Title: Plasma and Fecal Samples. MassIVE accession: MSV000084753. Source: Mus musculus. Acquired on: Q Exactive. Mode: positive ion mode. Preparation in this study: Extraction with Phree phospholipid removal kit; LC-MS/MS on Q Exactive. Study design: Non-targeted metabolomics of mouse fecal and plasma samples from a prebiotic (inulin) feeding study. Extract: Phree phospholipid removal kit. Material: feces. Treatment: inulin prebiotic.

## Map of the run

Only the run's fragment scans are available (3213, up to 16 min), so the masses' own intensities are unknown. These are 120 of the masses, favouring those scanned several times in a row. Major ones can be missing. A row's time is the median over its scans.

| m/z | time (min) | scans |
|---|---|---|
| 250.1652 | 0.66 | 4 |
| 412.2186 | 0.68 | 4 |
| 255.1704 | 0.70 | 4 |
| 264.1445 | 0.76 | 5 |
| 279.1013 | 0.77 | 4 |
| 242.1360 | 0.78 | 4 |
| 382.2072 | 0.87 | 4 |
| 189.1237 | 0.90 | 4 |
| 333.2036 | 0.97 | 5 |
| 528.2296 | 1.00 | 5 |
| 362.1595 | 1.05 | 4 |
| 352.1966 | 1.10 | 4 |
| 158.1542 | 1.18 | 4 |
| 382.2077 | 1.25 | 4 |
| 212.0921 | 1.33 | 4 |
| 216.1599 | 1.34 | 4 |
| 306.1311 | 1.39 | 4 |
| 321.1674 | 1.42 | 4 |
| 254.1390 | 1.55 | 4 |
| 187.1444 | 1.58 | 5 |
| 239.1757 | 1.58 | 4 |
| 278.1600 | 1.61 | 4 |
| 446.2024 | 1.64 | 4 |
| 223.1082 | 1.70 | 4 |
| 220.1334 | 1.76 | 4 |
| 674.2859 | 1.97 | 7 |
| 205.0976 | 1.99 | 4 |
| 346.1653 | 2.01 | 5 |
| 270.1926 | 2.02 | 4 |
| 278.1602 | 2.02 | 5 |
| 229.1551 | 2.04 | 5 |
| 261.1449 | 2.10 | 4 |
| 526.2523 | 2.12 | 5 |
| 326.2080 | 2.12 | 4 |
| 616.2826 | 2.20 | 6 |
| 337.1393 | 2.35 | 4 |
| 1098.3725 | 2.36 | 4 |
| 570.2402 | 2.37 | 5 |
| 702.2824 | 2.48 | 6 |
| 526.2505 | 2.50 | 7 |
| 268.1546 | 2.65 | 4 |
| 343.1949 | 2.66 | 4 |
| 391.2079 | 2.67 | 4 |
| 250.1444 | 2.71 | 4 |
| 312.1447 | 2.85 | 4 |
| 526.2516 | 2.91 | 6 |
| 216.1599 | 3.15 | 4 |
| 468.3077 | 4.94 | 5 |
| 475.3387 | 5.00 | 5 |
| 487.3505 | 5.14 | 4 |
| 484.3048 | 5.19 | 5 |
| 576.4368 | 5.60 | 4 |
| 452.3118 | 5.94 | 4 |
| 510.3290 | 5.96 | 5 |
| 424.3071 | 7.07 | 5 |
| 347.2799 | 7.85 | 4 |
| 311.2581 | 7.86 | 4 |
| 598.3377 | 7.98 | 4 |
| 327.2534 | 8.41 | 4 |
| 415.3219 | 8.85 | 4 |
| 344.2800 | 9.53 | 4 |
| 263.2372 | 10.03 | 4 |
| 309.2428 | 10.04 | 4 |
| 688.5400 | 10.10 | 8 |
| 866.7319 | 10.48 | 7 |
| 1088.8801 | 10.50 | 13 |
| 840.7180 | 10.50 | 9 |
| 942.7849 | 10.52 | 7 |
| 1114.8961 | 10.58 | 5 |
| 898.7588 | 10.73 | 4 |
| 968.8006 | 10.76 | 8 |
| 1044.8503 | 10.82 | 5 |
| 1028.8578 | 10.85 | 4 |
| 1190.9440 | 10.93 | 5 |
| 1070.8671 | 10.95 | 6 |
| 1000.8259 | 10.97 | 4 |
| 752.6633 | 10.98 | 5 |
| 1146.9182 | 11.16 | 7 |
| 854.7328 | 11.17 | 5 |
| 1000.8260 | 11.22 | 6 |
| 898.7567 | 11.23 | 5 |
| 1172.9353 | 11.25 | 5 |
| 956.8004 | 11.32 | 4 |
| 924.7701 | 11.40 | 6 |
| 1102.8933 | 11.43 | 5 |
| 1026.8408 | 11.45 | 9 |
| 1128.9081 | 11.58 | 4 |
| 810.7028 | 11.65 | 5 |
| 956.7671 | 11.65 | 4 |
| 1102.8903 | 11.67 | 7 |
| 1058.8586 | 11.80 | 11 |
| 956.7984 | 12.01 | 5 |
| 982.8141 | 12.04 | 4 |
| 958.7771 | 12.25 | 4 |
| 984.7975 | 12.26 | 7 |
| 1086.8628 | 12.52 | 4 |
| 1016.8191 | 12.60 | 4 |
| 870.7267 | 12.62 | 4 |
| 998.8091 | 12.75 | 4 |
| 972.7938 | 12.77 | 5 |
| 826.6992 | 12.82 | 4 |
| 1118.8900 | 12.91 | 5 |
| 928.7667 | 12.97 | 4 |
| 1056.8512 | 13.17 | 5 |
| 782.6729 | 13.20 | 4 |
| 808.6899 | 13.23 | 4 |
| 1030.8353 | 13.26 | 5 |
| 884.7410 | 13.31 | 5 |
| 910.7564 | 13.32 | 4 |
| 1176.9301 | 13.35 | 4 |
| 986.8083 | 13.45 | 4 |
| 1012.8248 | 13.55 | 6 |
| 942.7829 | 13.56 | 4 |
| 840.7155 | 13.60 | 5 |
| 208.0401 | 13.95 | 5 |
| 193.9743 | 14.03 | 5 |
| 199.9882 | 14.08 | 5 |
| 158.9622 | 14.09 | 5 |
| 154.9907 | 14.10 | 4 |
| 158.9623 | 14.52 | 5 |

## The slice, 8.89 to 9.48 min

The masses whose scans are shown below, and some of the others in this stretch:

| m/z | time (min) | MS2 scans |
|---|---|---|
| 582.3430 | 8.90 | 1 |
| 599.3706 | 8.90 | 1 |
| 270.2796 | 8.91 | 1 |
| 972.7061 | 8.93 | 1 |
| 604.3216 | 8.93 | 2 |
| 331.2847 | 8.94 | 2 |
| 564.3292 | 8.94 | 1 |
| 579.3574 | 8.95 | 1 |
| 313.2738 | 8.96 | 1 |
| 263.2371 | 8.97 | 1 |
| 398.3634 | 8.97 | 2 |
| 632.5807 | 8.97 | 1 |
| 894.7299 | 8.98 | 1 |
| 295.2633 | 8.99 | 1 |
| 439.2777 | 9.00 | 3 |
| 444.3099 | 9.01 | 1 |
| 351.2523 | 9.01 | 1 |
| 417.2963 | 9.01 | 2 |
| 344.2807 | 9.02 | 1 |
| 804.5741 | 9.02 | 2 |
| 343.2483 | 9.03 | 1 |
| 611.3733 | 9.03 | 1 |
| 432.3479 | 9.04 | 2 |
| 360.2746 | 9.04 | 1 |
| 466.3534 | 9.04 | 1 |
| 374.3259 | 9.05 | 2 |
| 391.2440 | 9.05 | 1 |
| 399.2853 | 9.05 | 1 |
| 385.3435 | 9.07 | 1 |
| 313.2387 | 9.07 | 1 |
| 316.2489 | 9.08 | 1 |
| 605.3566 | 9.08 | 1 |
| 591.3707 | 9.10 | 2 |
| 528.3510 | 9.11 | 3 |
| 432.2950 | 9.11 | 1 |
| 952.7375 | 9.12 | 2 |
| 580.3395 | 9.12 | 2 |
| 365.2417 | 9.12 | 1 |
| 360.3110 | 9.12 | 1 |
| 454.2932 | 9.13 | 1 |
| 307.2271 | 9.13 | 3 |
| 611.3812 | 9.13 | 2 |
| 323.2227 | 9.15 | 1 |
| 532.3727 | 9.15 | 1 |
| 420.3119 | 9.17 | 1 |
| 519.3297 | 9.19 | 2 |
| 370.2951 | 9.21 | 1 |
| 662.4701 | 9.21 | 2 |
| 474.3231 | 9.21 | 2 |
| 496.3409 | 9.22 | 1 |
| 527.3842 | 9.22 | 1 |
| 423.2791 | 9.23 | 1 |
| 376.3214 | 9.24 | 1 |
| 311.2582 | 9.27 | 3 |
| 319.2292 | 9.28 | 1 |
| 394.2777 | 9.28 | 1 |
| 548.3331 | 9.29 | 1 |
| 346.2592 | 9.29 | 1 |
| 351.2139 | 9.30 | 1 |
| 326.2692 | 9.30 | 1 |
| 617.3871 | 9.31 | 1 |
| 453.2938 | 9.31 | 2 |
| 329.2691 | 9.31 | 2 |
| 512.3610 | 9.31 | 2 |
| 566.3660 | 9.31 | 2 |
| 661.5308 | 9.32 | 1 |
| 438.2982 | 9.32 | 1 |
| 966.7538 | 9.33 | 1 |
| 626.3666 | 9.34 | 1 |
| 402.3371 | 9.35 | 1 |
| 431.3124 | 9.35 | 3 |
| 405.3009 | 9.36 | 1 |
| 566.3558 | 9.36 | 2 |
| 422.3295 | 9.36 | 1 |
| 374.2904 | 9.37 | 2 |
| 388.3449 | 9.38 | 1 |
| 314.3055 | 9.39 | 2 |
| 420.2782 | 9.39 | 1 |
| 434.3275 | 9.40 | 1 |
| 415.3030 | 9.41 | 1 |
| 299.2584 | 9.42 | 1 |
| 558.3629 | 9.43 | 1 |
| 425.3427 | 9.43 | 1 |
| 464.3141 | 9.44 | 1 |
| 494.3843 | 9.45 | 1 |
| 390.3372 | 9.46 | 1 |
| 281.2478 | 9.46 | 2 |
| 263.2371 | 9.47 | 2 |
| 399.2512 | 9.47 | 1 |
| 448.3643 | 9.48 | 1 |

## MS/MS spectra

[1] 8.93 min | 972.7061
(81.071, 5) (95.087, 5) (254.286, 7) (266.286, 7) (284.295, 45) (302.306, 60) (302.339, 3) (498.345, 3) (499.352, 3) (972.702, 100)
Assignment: Low-mass fragments fit 95.087 C7H11+, 81.071 C6H9+. No formula scored well. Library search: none.

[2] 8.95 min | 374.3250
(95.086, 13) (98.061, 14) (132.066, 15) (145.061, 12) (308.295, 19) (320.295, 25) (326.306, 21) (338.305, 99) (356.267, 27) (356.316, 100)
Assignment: Likely formula C21H43NO4 ([M+H]+, ion C21H44NO4+). Estimated probability 0.98.
Peaks:
95.086: C7H11+
98.061: C5H8NO+
132.066: C5H10NO3+
308.295: C20H38NO+
320.295: C21H38NO+ (3 H2O lost)
326.306: C20H40NO2+ (CH4O2 lost)
338.305: C21H40NO2+ (2 H2O lost)
356.316: C21H42NO3+ (H2O lost)

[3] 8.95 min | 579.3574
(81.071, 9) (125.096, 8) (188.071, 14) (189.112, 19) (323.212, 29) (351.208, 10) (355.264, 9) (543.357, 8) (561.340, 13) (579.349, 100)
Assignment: Low-mass fragments fit 125.096 C8H13O+, 81.071 C6H9+. Candidate ion formulas, none certain: C30H51N4O5S+, score 0.09. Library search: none.

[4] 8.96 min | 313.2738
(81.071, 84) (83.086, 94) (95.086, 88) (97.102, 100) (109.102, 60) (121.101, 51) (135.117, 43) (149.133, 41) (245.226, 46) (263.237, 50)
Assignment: Ion formula C19H37O3+; adduct and structure open. Estimated probability 0.99.
Peaks:
81.071: C6H9+
83.086: C6H11+
95.086: C7H11+
97.102: C7H13+
109.102: C8H13+
121.101: C9H13+
135.117: C10H15+
149.133: C11H17+
245.226: C18H29+
263.237: C18H31O+

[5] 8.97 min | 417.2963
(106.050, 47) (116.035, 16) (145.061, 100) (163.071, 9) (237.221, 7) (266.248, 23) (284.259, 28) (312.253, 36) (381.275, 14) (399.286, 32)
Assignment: Likely formula C21H40N2O6 ([M+H]+, ion C21H41N2O6+). Estimated probability 0.98. Class: Carboxylic acids and derivatives.
Ranked candidates for C21H40N2O6 [M+H]+:
CCCCCCCCCCCCCC(O)CC(=O)NCC(=O)NC(CO)C(=O)O (in silico): 0.15
CC(C)CCCCCCCCCCC(O)CC(=O)NCC(=O)NC(CO)C(=O)O (in silico): 0.06
something else: 0.79
Peaks:
106.050: C3H8NO3+
116.035: C4H6NO3+
145.061: C5H9N2O3+
163.071: C5H11N2O4+
237.221: C16H29O+
266.248: C17H32NO+
284.259: C17H34NO2+
312.253: C18H34NO3+
381.275: C21H37N2O4+ (2 H2O lost)
399.286: C21H39N2O5+ (H2O lost)

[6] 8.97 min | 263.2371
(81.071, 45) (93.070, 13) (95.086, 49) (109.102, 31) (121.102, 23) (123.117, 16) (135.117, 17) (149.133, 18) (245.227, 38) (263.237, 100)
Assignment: Ion formula C18H31O+; adduct and structure open. Estimated probability 1.00. Class: Fatty Acyls.
Peaks:
81.071: C6H9+
93.070: C7H9+
95.086: C7H11+
109.102: C8H13+
121.102: C9H13+
123.117: C9H15+
135.117: C10H15+
149.133: C11H17+
245.227: C18H29+ (H2O lost)
263.237: precursor

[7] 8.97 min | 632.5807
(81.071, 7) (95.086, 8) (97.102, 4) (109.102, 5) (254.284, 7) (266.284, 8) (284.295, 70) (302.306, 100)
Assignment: Candidate ion formulas, none certain: C37H78NO6+, score 0.51. If right, neutral C37H74O6, [M+NH4]+. Under C37H78NO6+: fragments: 302.306 C18H40NO2+, 284.295 C18H38NO+, 266.284 C18H36N+, 254.284 C17H36N+, 109.102 C8H13+, 97.102 C7H13+, 95.086 C7H11+, 81.071 C6H9+. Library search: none.

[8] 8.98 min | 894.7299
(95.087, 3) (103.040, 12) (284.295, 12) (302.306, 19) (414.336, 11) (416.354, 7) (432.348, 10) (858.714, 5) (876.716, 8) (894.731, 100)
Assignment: Low-mass fragments fit 103.040 C4H7O3+, 95.087 C7H11+. No formula scored well. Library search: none.

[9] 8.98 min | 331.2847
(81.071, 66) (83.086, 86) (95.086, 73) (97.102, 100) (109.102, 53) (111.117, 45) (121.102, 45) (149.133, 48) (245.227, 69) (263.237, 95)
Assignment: Likely formula C19H38O4 ([M+H]+, ion C19H39O4+). Estimated probability 0.99. Class: Fatty Acyls.
Ranked candidates for C19H38O4 [M+H]+:
methyl 10,18-dihydroxyoctadecanoate, COC(=O)CCCCCCCCC(O)CCCCCCCCO: 0.17
methyl 9,18-dihydroxyoctadecanoate, COC(=O)CCCCCCCC(O)CCCCCCCCCO: 0.16
methyl 9,10-dihydroxyoctadecanoate, CCCCCCCCC(O)C(O)CCCCCCCC(=O)OC: 0.06
something else: 0.61
Peaks:
81.071: C6H9+
83.086: C6H11+
95.086: C7H11+
97.102: C7H13+
109.102: C8H13+
111.117: C8H15+
121.102: C9H13+
149.133: C11H17+
245.227: C18H29+
263.237: C18H31O+

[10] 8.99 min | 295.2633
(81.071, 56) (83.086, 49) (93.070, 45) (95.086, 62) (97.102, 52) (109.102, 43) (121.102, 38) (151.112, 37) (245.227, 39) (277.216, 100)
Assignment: Appears at about the same time as scan 9, and together they fit one molecule, C19H38O4, as [M+H]+ there and [M+H-2H2O]+ here. The ion is then C19H35O2+.
Peaks:
81.071: C6H9+
83.086: C6H11+
93.070: C7H9+
95.086: C7H11+
97.102: C7H13+
109.102: C8H13+
121.102: C9H13+
151.112: C10H15O+
245.227: C18H29+

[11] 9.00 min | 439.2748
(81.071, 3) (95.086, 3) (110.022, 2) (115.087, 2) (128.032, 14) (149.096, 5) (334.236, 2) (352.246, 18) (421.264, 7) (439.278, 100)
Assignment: Appears at about the same time as scan 5, and the two masses fit one molecule, C21H40N2O6, as [M+H]+ there and [M+Na]+ here. Without that clue: Mass differences fit H2O to 421.264. Low-mass fragments fit 149.096 C10H13O+, 115.087 C5H11N2O+, 95.086 C7H11+, 81.071 C6H9+. No formula scored well. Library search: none.

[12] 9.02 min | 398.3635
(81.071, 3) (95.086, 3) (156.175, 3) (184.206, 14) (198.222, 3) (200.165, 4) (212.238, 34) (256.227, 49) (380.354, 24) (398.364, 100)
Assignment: Likely formula C24H47NO3 ([M+H]+, ion C24H48NO3+). Estimated probability 0.71.
Peaks:
81.071: C6H9+
95.086: C7H11+
156.175: C10H22N+
184.206: C12H26N+
198.222: C13H28N+
200.165: C11H22NO2+
212.238: C14H30N+
256.227: C15H30NO2+
380.354: C24H46NO2+ (H2O lost)
398.364: precursor

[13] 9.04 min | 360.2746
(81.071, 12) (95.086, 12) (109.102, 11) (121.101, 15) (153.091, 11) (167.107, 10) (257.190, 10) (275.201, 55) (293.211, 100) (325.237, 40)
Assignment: Ion formula C19H38NO5+; adduct and structure open. Estimated probability 1.00.
Peaks:
81.071: C6H9+
95.086: C7H11+
109.102: C8H13+
121.101: C9H13+
153.091: C9H13O2+
167.107: C10H15O2+
257.190: C18H25O+
275.201: C18H27O2+
293.211: C18H29O3+
325.237: C19H33O4+ (H2O + NH3 lost)

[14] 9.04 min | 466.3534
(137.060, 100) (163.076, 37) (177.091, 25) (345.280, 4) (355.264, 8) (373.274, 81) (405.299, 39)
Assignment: Best ion formula, uncertain: C25H49NNaO5+. Another ion of the same compound would help confirm this. Estimated probability 0.52.
Peaks:
137.060: C8H9O2+
163.076: C10H11O2+
177.091: C11H13O2+
345.280: C23H37O2+
405.299: C23H42NaO4+ (C2H7NO lost)

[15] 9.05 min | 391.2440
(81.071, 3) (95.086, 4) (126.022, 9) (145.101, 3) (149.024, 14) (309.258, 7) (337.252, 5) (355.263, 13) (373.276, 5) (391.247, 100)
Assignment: Likely formula C21H36O5 ([M+Na]+, ion C21H36NaO5+). Estimated probability 0.76.
Peaks:
81.071: C6H9+
95.086: C7H11+
145.101: C11H13+
149.024: C8H5O3+
391.247: precursor

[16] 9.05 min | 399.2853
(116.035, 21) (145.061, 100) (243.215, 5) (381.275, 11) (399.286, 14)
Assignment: Elutes with scan 5, and together they fit one molecule, C21H40N2O6, as [M+H]+ there and [M+H-H2O]+ here. That would make the ion C21H39N2O5+.
Peaks:
116.035: C4H6NO3+
145.061: C5H9N2O3+
381.275: C21H37N2O4+ (H2O lost)
399.286: precursor

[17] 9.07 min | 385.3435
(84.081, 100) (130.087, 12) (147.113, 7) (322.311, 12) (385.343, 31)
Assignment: Likely formula C22H44N2O3 ([M+H]+, ion C22H45N2O3+). Estimated probability 0.99. Class: Carboxylic acids and derivatives.
Ranked candidates for C22H44N2O3 [M+H]+:
2-amino-6-(hexadecanoylamino)hexanoic acid, CCCCCCCCCCCCCCCC(=O)NCCCCC(N)C(=O)O: 0.18
Lys-C16:0, CCCCCCCCCCCCCCCC(=O)NC(CCCCN)C(=O)O: 0.12
something else: 0.70
Peaks:
84.081: C5H10N+
130.087: C6H12NO2+
147.113: C6H15N2O2+
322.311: C21H40NO+ (CH5NO2 lost)
385.343: precursor

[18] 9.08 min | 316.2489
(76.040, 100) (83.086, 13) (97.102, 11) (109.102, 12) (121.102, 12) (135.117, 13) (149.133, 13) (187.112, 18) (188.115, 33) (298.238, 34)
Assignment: Ion formula C17H34NO4+; adduct and structure open. Estimated probability 1.00. Class: Carboxylic acids and derivatives.
Peaks:
76.040: C2H6NO2+
83.086: C6H11+
97.102: C7H13+
109.102: C8H13+
121.102: C9H13+
135.117: C10H15+
149.133: C11H17+
298.238: C17H32NO3+ (H2O lost)

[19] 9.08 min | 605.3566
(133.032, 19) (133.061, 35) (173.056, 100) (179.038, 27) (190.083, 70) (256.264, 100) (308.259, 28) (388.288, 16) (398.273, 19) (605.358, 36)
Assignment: Low-mass fragments fit 173.056 C6H9N2O4+. No formula scored well. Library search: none.

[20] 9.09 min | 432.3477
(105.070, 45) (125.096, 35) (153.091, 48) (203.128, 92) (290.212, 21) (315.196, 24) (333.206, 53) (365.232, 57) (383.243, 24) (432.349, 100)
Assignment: Ion formula C27H46NO3+; adduct and structure open. A better scan would help confirm this.

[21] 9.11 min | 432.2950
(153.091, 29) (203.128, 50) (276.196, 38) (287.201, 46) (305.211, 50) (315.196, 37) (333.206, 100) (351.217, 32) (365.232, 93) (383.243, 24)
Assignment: Likely formula C22H38O7 ([M+NH4]+, ion C22H42NO7+). Estimated probability 0.95.
Peaks:
153.091: C9H13O2+
203.128: C10H19O4+
287.201: C19H27O2+
305.211: C19H29O3+
315.196: C20H27O3+
333.206: C20H29O4+
351.217: C20H31O5+
365.232: C21H33O5+
383.243: C21H35O6+

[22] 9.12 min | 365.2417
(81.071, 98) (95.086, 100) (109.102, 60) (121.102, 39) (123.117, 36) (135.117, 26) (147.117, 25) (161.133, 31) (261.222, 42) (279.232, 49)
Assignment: Low-mass fragments fit 161.133 C12H17+, 147.117 C11H15+, 135.117 C10H15+, 123.117 C9H15+, 121.102 C9H13+, 109.102 C8H13+, 95.086 C7H11+, 81.071 C6H9+. No formula scored well. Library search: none.

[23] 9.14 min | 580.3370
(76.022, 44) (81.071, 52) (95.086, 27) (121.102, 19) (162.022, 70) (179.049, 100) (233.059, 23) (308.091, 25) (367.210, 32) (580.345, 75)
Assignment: Low-mass fragments fit 121.102 C9H13+, 95.086 C7H11+, 81.071 C6H9+. No formula scored well. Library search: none.

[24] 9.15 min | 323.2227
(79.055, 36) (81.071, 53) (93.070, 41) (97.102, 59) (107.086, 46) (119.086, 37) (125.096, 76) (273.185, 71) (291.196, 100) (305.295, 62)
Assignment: A weak lead: FA 18:4;O2 methyl ester, C19H30O4, [M+H]+. Estimated probability 0.65.
Peaks:
79.055: C6H7+
81.071: C6H9+
93.070: C7H9+
97.102: C7H13+
107.086: C8H11+
119.086: C9H11+
125.096: C8H13O+
273.185: C18H25O2+
291.196: C18H27O3+ (CH4O lost)

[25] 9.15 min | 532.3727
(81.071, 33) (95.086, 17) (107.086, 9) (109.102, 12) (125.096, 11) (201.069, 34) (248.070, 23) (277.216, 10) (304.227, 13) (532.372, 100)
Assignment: Low-mass fragments fit 125.096 C8H13O+, 109.102 C8H13+, 107.086 C8H11+, 95.086 C7H11+, 81.071 C6H9+. No formula scored well. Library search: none.

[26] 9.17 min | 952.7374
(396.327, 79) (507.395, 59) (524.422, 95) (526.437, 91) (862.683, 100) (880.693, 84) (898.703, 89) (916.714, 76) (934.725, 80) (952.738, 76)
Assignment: Mass differences fit H2O to 934.725, 2 H2O to 916.714. No formula scored well. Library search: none.

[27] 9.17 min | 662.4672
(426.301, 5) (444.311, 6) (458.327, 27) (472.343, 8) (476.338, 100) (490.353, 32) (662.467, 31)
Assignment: Best ion formula, uncertain: C38H64NO8+. Another ion of the same compound would help confirm this. Estimated probability 0.65.
Peaks:
426.301: C27H40NO3+
444.311: C27H42NO4+
458.327: C28H44NO4+
472.343: C29H46NO4+
476.338: C28H46NO5+
490.353: C29H48NO5+
662.467: precursor

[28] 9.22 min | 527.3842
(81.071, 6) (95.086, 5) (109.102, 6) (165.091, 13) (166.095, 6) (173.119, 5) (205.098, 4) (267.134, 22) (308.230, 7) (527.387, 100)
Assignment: Low-mass fragments fit 173.119 C9H17O3+, 109.102 C8H13+, 95.086 C7H11+, 81.071 C6H9+. No formula scored well. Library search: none.

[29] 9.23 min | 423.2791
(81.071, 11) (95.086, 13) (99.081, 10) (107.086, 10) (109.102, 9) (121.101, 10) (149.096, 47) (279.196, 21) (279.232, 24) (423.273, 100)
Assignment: Low-mass fragments fit 121.101 C9H13+, 109.102 C8H13+, 107.086 C8H11+, 99.081 C6H11O+, 95.086 C7H11+, 81.071 C6H9+. No formula scored well. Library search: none.

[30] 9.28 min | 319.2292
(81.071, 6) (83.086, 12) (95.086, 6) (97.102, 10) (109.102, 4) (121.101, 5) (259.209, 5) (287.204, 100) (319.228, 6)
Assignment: Best ion formula, uncertain: C20H31O3+. Much of the strong signal is not assigned to this ion.

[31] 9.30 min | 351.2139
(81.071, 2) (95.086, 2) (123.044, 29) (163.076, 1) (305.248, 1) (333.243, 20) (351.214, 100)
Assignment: Best ion formula, uncertain: C18H32NaO5+. Another ion of the same compound would help confirm this. Estimated probability 0.66.
Peaks:
81.071: C6H9+
95.086: C7H11+
123.044: C7H7O2+
163.076: C10H11O2+
351.214: precursor

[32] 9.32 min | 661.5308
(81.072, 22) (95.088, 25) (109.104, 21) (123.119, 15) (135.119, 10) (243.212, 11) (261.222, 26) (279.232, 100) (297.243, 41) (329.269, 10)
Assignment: Candidate ion formulas, none certain: C43H69N2O3+, score 0.10. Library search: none.

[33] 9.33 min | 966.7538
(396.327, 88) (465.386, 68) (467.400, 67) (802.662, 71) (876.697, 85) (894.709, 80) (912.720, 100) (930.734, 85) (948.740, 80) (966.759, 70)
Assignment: Mass differences fit 2 H2O to 930.734. No formula scored well. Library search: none.

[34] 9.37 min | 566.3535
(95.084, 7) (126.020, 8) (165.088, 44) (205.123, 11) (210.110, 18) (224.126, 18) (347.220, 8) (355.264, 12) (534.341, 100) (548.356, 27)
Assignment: Best ion formula, uncertain: C31H52NO6S+. A better scan would help confirm this.

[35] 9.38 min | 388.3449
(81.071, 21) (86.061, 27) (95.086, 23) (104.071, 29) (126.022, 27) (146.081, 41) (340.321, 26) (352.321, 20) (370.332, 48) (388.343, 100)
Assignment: Low-mass fragments fit 146.081 C6H12NO3+, 104.071 C4H10NO2+, 95.086 C7H11+, 86.061 C4H8NO+, 81.071 C6H9+. No formula scored well. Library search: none.

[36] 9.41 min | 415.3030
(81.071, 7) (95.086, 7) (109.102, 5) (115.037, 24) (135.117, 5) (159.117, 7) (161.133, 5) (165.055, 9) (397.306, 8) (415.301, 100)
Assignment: Low-mass fragments fit 161.133 C12H17+, 159.117 C12H15+, 135.117 C10H15+, 109.102 C8H13+, 95.086 C7H11+, 81.071 C6H9+. No formula scored well. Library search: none.

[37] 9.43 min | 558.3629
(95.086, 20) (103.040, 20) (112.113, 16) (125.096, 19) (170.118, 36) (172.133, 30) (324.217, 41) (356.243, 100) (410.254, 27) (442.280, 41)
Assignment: Candidate ion formulas, none certain: C29H52NO9+, score 0.66. Under C29H52NO9+: fragments: 442.280 C23H40NO7+, 410.254 C22H36NO6+, 356.243 C19H34NO5+, 324.217 C18H30NO4+, 172.133 C9H18NO2+, 170.118 C9H16NO2+, 125.096 C8H13O+, 112.113 C7H14N+, 103.040 C4H7O3+, 95.086 C7H11+. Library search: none.

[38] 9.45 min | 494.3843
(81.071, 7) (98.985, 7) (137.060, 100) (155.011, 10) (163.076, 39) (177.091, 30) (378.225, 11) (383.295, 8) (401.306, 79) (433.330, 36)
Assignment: Best ion formula, uncertain: C29H52NO5+. Estimated probability 0.50.
Peaks:
81.071: C6H9+
137.060: C8H9O2+
163.076: C10H11O2+
177.091: C11H13O2+
383.295: C26H39O2+
401.306: C26H41O3+

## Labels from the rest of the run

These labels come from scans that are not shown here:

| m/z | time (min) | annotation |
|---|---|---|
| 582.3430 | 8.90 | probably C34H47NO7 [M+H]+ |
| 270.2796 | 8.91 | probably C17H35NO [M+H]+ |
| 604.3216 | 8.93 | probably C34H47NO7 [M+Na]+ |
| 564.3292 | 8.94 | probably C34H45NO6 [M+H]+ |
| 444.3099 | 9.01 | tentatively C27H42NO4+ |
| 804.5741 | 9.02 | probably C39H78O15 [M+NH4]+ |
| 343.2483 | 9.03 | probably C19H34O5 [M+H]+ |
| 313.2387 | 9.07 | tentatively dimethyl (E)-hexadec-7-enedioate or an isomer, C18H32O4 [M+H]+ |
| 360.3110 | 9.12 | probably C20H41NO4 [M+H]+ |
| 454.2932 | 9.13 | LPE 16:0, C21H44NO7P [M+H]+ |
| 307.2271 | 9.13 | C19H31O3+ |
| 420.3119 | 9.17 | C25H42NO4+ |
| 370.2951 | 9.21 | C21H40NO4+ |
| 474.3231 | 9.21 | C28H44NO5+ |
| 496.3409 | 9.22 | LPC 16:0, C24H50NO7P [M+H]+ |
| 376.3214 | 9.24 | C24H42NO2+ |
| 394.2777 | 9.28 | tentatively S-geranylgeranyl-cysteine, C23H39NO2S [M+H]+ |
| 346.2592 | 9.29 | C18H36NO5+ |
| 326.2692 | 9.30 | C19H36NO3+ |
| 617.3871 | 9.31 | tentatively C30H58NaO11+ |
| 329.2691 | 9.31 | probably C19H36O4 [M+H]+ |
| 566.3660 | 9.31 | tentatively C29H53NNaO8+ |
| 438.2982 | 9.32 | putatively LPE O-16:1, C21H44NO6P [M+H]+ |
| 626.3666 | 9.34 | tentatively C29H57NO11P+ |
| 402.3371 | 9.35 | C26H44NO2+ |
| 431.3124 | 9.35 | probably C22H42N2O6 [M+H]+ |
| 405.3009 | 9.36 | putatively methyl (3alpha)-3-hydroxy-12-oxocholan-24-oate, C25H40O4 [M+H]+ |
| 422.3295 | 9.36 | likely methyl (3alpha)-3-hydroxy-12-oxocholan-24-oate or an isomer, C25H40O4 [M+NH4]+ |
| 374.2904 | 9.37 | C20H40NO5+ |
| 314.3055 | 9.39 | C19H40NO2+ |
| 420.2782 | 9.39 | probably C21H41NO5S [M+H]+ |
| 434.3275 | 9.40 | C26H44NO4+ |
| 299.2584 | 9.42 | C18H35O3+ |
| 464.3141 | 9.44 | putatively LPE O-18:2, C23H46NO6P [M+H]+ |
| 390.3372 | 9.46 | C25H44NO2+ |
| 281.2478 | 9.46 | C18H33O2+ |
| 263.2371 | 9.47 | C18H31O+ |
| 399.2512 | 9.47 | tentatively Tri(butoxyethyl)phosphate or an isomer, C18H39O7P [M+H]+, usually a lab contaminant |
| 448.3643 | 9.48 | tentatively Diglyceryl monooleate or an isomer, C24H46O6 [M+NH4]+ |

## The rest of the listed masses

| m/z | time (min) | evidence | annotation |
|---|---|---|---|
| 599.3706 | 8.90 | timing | probably [M+NH4]+ of the molecule that gives 582.3430 (C34H47NO7) |
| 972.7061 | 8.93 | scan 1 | unknown |
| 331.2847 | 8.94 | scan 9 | probably C19H38O4 [M+H]+ |
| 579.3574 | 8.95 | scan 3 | unknown |
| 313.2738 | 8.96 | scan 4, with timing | probably [M+H-H2O]+ of the molecule that gives 331.2847 (C19H38O4) |
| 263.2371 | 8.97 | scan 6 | C18H31O+ |
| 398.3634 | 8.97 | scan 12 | probably C24H47NO3 [M+H]+ |
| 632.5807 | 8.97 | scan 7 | unknown |
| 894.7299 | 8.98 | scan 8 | unknown |
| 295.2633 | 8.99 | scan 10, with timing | probably [M+H-2H2O]+ of the molecule that gives 331.2847 (C19H38O4) |
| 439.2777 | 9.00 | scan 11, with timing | probably [M+Na]+ of the molecule that gives 417.2963 (C21H40N2O6) |
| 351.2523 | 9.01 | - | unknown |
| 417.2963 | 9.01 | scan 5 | probably C21H40N2O6 [M+H]+ |
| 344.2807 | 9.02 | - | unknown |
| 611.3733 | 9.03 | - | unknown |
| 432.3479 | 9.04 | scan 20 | probably C27H46NO3+ |
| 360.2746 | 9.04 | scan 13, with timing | probably [M+NH4]+ of the molecule that gives 343.2483 (C19H34O5) |
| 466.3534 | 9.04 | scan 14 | tentatively C25H49NNaO5+ |
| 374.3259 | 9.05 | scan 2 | probably C21H43NO4 [M+H]+ |
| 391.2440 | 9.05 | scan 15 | probably C21H36O5 [M+Na]+ |
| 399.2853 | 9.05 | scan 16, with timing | probably [M+H-H2O]+ of the molecule that gives 417.2963 (C21H40N2O6) |
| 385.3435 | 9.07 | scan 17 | probably C22H44N2O3 [M+H]+ |
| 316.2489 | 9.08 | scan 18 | C17H34NO4+ |
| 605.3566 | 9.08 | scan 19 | unknown |
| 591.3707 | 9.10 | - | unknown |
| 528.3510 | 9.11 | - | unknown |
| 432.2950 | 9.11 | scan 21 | probably C22H38O7 [M+NH4]+ |
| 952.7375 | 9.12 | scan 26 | unknown |
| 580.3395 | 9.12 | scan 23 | unknown |
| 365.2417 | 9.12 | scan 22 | unknown |
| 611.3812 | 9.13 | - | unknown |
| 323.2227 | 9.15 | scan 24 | tentatively FA 18:4;O2 methyl ester, C19H30O4 [M+H]+ |
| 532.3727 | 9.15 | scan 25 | unknown |
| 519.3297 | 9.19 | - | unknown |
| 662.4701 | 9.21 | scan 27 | tentatively C38H64NO8+ |
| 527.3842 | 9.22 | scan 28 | unknown |
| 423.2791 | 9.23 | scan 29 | unknown |
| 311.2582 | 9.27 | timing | probably [M+H-H2O]+ of the molecule that gives 329.2691 (C19H36O4) |
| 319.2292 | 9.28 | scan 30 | tentatively C20H31O3+ (the spectrum may be mixed) |
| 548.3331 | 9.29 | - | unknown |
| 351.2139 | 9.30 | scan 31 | tentatively C18H32NaO5+ |
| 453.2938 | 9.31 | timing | probably [M+Na]+ of the molecule that gives 431.3124 (C22H42N2O6) |
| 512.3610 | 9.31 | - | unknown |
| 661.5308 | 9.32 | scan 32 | unknown |
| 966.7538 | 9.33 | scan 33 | unknown |
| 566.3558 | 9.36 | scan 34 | tentatively C31H52NO6S+ |
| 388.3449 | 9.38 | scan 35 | unknown |
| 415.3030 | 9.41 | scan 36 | unknown |
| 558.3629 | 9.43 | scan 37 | unknown |
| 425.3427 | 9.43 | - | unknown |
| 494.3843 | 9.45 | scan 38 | tentatively C29H52NO5+ |

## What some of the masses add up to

- At 8.90 min, 2 masses probably come from one molecule, C34H47NO7: 582.3430 [M+H]+ and 599.3706 [M+NH4]+.
- At 8.94 min, 3 masses probably come from one molecule, C19H38O4: 331.2847 [M+H]+, 313.2738 [M+H-H2O]+ and 295.2633 [M+H-2H2O]+.
- At 9.01 min, 3 masses probably come from one molecule, C21H40N2O6: 417.2963 [M+H]+, 439.2777 [M+Na]+ and 399.2853 [M+H-H2O]+.
- At 9.03 min, 2 masses probably come from one molecule, C19H34O5: 343.2483 [M+H]+ and 360.2746 [M+NH4]+.
- At 9.31 min, 2 masses probably come from one molecule, C19H36O4: 329.2691 [M+H]+ and 311.2582 [M+H-H2O]+.
- At 9.35 min, 2 masses probably come from one molecule, C22H42N2O6: 431.3124 [M+H]+ and 453.2938 [M+Na]+.